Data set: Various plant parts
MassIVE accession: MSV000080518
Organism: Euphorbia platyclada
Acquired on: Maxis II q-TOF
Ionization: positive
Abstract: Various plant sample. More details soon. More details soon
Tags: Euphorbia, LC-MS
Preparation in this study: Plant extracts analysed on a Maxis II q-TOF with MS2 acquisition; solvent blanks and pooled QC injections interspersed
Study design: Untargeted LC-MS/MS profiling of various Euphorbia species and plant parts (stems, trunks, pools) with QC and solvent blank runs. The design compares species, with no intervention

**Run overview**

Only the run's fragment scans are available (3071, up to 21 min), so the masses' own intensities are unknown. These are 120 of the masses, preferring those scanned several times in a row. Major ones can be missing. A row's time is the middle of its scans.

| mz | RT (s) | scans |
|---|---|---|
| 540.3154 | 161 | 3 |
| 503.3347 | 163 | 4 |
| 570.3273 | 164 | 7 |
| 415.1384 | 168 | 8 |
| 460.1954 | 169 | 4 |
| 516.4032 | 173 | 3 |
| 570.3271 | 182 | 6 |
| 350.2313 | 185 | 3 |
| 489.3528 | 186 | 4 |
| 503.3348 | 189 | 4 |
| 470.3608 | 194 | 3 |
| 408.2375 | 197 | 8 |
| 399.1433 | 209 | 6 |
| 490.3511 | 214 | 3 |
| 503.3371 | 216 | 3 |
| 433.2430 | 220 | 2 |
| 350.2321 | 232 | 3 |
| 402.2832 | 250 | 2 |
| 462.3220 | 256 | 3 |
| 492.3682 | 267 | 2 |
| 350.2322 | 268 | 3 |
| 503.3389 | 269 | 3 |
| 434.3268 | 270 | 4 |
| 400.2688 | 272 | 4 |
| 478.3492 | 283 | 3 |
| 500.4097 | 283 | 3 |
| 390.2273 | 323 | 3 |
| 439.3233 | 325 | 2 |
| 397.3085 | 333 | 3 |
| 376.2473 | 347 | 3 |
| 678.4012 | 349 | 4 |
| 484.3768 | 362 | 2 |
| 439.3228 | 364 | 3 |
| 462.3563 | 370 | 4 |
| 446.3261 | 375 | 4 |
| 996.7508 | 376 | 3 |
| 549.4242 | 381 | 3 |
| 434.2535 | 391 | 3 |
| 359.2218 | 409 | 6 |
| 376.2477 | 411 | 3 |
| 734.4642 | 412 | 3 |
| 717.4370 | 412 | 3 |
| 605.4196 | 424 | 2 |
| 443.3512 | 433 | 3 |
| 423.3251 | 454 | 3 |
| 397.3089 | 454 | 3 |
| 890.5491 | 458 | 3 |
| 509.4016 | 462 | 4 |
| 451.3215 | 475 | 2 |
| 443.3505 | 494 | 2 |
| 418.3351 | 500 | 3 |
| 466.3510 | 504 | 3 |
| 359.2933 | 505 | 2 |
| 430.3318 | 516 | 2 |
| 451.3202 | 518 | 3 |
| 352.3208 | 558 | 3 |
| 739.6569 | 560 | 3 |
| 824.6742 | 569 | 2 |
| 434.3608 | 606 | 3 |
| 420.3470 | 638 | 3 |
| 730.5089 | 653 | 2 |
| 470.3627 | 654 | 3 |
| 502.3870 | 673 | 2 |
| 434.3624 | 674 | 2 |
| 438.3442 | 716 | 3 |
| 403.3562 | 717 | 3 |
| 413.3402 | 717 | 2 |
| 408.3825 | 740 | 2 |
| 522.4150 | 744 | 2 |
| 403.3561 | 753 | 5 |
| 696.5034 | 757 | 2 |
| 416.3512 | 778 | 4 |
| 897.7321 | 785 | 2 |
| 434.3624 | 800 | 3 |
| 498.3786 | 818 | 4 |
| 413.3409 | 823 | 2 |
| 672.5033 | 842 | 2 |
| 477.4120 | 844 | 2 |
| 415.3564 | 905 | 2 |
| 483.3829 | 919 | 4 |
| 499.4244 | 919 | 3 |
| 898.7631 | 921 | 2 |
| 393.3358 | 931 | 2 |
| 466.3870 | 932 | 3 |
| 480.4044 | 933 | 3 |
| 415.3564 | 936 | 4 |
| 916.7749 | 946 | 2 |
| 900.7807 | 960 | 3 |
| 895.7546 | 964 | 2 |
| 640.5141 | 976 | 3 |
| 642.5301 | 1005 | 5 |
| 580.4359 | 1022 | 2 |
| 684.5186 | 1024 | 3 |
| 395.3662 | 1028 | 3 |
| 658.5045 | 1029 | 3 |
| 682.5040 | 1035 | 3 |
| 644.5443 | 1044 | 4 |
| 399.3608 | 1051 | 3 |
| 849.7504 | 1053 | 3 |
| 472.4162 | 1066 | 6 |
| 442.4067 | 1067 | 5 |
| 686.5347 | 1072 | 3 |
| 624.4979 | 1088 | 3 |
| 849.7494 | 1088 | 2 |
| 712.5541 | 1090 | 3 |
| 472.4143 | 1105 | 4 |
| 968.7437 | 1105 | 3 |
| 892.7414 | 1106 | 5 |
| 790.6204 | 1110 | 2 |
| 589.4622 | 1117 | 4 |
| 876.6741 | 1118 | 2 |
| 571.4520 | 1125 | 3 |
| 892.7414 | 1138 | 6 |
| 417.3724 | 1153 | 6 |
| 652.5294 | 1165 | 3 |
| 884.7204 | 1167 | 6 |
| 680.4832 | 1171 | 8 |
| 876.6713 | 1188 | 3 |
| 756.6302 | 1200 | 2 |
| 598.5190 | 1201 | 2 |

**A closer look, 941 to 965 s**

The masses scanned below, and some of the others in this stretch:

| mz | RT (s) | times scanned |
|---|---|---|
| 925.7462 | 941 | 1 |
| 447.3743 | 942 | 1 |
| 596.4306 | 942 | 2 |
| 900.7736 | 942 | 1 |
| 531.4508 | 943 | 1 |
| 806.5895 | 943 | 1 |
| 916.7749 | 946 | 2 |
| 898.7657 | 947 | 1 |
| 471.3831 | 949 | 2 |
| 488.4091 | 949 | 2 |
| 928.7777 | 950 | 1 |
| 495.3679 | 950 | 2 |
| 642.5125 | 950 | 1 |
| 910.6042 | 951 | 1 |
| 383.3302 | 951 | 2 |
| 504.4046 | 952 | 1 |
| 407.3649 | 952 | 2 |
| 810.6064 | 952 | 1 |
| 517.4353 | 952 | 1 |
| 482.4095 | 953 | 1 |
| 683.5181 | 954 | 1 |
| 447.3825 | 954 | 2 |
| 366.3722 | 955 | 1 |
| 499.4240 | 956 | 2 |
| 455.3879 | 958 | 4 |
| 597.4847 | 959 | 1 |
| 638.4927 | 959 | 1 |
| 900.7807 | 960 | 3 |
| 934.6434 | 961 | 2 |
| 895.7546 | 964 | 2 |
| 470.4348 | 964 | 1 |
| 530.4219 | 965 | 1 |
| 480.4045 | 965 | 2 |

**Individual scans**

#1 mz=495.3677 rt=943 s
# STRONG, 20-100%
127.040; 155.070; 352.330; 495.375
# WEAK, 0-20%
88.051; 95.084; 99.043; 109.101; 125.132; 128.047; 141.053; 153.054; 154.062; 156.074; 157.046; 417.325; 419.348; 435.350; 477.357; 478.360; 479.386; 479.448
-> Precursor loses H2O to 477.357. Ranked ion formulas (unconfirmed): C29H51O6+ 0.82. Top candidate: [M+H]+ of C29H50O6. If C29H51O6+: peaks explained: 477.357 C29H49O5+, 435.350 C27H47O4+, 419.348 C27H47O3+, 417.325 C23H45O6+, 155.070 C8H11O3+, 153.054 C8H9O3+, 141.053 C7H9O3+, 127.040 C6H7O3+, 125.132 C9H17+, 109.101 C8H13+, 99.043 C5H7O2+, 95.084 C7H11+. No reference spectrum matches.

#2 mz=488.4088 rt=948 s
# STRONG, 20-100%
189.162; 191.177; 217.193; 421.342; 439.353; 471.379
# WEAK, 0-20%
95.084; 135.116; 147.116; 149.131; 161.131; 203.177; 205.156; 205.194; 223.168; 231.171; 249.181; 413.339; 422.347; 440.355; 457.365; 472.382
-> C31H54NO3+; most likely C31H50O3 as [M+NH4]+. No structure assigned. Confidence 0.97.
Assigned peaks:
- 95.084 C7H11+
- 135.116 C10H15+
- 147.116 C11H15+
- 205.156 C14H21O+
- 223.168 C14H23O2+
- 413.339 C28H45O2+
- 421.342 C30H45O+
- 439.353 C30H47O2+
- 457.365 C30H49O3+
- 471.379 C31H51O3+

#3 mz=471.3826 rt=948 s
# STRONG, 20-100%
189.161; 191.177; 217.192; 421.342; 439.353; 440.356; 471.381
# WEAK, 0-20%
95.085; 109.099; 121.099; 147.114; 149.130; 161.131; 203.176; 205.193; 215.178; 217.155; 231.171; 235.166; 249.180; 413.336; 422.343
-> C31H51O3+; most likely C31H50O3 as [M+H]+. No structure assigned. Confidence 0.72.
Assigned peaks:
- 95.085 C7H11+
- 215.178 C16H23+
- 231.171 C16H23O+
- 235.166 C15H23O2+
- 413.336 C28H45O2+
- 421.342 C30H45O+
- 439.353 C30H47O2+
- 471.381 precursor

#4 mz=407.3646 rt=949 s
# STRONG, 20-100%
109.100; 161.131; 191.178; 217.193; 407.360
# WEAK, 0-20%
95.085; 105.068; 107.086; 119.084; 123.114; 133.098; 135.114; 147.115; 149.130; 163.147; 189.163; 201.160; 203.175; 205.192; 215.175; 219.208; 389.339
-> Ranked ion formulas (unconfirmed): C25H47N2O2+ 0.70; C30H47+ 0.27. Top candidate: [M+H]+ of C25H46N2O2. If C25H47N2O2+: fragments: 219.208 C11H27N2O2+, 215.175 C11H23N2O2+, 201.160 C10H21N2O2+, 163.147 C12H19+, 147.115 C11H15+, 135.114 C5H15N2O2+, 119.084 C9H11+, 109.100 C8H13+, 107.086 C8H11+, 105.068 C8H9+, 95.085 C7H11+. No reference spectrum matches.

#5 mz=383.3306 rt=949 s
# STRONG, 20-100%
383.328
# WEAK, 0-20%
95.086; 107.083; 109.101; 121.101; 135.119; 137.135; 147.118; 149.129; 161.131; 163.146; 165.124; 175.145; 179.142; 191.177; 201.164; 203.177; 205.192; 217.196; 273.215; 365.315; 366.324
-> The ion is C27H43O+. Confidence 0.95.
Assigned peaks:
- 95.086 C7H11+
- 109.101 C8H13+
- 147.118 C11H15+
- 163.146 C12H19+
- 179.142 C12H19O+
- 201.164 C15H21+
- 383.328 precursor

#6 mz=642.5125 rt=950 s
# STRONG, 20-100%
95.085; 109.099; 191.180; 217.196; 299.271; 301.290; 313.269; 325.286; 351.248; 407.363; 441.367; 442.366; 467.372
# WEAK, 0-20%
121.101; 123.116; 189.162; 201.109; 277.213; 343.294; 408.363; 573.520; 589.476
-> The ion is C40H68NO5+. Confidence 0.97. Likely class: Prenol lipids.
Assigned peaks:
- 95.085 C7H11+
- 109.099 C8H13+
- 123.116 C9H15+
- 277.213 C18H29O2+
- 299.271 C22H35+
- 301.290 C22H37+
- 325.286 C24H37+
- 407.363 C30H47+
- 441.367 C30H49O2+
- 442.366 C29H48NO2+
- 467.372 C28H51O5+
- 589.476 C37H65O5+

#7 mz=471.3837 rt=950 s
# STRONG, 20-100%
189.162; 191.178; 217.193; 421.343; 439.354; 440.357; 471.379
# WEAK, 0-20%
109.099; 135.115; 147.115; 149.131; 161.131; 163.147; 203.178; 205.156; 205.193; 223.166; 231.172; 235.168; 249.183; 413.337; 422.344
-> C31H51O3+; most likely C31H50O3 as [M+H]+. No structure assigned. Confidence 0.72.
Assigned peaks:
- 109.099 C8H13+
- 147.115 C11H15+
- 163.147 C12H19+
- 205.156 C14H21O+
- 231.172 C16H23O+
- 235.168 C15H23O2+
- 249.183 C16H25O2+
- 413.337 C28H45O2+
- 421.343 C30H45O+
- 439.354 C30H47O2+
- 471.379 precursor

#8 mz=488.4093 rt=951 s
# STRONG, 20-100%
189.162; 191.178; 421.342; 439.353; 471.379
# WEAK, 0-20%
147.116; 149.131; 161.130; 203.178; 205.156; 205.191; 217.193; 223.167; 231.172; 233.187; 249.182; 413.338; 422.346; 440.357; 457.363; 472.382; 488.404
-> C31H54NO3+; most likely C31H50O3 as [M+NH4]+. No structure assigned. Confidence 0.97.
Assigned peaks:
- 147.116 C11H15+
- 205.156 C14H21O+
- 223.167 C14H23O2+
- 231.172 C16H23O+
- 233.187 C16H25O+
- 249.182 C16H25O2+
- 413.338 C28H45O2+
- 421.342 C30H45O+
- 439.353 C30H47O2+
- 457.363 C30H49O3+
- 471.379 C31H51O3+
- 488.404 precursor

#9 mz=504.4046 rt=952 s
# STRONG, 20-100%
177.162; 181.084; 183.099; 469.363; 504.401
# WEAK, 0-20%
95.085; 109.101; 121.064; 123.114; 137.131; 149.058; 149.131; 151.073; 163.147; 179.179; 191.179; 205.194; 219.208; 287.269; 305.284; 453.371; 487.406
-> Ion formula probably C31H54NO4+. Confidence 0.54.
Assigned peaks:
- 95.085 C7H11+
- 109.101 C8H13+
- 121.064 C8H9O+
- 149.058 C9H9O2+
- 151.073 C9H11O2+
- 163.147 C12H19+
- 179.179 C13H23+
- 181.084 C10H13O3+
- 183.099 C10H15O3+
- 219.208 C16H27+
- 305.284 C21H37O+
- 469.363 C31H49O3+
- 504.401 precursor

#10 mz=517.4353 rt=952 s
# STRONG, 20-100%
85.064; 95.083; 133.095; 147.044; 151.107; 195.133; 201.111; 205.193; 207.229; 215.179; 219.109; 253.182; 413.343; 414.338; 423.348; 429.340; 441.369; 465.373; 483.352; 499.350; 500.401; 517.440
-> Ion formula probably C32H57N2O3+. Another ion of the same compound would help confirm this.

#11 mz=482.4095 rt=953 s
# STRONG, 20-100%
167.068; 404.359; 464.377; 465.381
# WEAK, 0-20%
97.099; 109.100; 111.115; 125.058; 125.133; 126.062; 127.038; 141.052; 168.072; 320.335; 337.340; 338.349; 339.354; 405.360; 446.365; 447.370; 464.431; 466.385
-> Precursor loses NH3 to 465.381, H2O + NH3 to 447.370, C6H6 to 404.359. No formula scored well. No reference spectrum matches.

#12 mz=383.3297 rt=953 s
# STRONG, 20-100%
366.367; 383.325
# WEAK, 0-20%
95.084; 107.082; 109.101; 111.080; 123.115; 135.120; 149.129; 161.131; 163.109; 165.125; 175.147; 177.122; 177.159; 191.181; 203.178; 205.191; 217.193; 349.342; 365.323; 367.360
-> Ion formula probably C27H43O+.

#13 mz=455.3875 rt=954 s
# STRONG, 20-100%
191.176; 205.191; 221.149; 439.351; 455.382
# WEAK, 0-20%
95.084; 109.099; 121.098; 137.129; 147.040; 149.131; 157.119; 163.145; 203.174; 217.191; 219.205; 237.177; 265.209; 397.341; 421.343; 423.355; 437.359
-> C31H51O2+; most likely C31H50O2 as [M+H]+. No structure assigned. Some main peaks are unassigned, so the spectrum may be mixed.

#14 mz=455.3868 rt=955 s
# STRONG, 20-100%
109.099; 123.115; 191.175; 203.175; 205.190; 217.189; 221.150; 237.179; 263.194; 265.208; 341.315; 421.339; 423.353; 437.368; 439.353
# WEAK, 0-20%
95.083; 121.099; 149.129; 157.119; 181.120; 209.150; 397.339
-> Ranked ion formulas (unconfirmed): C26H51N2O4+ 0.16. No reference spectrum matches.

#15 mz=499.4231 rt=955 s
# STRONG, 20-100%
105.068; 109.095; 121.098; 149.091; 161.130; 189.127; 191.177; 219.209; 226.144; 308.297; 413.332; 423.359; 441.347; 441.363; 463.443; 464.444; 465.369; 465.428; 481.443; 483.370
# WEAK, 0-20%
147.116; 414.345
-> Ion formula probably C32H55N2O2+. A better scan would help confirm this.

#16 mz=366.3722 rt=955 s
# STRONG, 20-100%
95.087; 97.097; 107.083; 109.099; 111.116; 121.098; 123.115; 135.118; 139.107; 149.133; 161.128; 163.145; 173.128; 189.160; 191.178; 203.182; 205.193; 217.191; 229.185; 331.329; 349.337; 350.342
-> Small ions: 135.118 C10H15+, 111.116 C8H15+, 95.087 C7H11+. No formula scored well. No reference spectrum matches.

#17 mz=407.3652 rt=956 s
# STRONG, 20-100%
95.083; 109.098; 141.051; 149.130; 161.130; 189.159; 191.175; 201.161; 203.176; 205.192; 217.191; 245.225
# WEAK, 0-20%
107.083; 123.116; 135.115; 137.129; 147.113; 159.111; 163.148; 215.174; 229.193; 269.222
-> Ranked ion formulas (unconfirmed): C25H47N2O2+ 0.11. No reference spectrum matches.

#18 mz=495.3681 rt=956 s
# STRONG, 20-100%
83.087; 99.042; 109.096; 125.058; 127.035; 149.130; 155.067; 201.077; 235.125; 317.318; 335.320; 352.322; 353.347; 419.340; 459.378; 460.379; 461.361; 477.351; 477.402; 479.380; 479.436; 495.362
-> Small ions: 83.087 C6H11+. No formula scored well. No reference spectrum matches.

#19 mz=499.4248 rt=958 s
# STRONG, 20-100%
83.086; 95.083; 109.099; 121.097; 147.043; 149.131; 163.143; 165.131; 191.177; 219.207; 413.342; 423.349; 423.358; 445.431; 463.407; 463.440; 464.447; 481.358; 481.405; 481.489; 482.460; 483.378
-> Precursor loses 2 H2O to 463.407. Small ions: 83.086 C6H11+. No formula scored well. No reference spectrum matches.

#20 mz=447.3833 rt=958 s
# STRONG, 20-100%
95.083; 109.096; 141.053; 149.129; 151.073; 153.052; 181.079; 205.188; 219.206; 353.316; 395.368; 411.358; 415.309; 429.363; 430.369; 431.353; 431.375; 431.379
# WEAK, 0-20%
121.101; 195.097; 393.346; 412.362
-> The ion is C29H51O3+. A better scan would help confirm this.

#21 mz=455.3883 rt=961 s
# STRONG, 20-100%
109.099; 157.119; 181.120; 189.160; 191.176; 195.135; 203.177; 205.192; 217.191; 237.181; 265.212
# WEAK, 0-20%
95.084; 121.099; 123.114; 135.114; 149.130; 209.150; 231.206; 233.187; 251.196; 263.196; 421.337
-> Ranked ion formulas (unconfirmed): C26H51N2O4+ 0.11. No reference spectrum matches.

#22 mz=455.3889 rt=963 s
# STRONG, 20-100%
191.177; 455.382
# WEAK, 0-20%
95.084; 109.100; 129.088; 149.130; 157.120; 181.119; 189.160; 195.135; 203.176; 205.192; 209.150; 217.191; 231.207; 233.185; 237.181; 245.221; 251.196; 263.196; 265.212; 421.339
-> Ion formula probably C31H51O2+. A better scan would help confirm this.

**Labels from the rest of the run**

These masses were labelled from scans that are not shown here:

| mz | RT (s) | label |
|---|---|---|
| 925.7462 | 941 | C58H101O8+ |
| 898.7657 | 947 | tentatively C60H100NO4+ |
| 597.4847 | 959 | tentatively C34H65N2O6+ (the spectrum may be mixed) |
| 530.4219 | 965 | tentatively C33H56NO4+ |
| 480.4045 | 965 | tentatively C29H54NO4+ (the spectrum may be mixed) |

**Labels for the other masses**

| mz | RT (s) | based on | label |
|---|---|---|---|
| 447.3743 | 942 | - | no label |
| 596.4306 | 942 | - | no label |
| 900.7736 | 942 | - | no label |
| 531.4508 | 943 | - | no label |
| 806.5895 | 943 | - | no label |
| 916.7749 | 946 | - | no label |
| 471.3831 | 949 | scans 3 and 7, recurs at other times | probably C31H50O3 [M+H]+ (perhaps background, or a peak's tail) |
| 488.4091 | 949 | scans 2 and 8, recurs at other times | probably C31H50O3 [M+NH4]+ (perhaps background, or a peak's tail) |
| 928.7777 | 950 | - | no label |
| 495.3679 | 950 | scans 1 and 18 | no label |
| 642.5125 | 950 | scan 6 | C40H68NO5+ |
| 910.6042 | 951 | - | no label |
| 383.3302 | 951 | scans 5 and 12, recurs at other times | C27H43O+ (perhaps background, or a peak's tail) |
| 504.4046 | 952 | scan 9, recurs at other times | tentatively C31H54NO4+ (perhaps background, or a peak's tail) |
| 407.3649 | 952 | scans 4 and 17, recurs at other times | no label (perhaps background, or a peak's tail) |
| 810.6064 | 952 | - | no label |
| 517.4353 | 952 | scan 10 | tentatively C32H57N2O3+ |
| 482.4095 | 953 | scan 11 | no label |
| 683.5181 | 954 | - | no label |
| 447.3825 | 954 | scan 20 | probably C29H51O3+ |
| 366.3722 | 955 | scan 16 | no label |
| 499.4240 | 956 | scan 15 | tentatively C32H55N2O2+ |
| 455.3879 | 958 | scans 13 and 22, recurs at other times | probably C31H50O2 [M+H]+ (the spectrum may be mixed) (perhaps background, or a peak's tail) |
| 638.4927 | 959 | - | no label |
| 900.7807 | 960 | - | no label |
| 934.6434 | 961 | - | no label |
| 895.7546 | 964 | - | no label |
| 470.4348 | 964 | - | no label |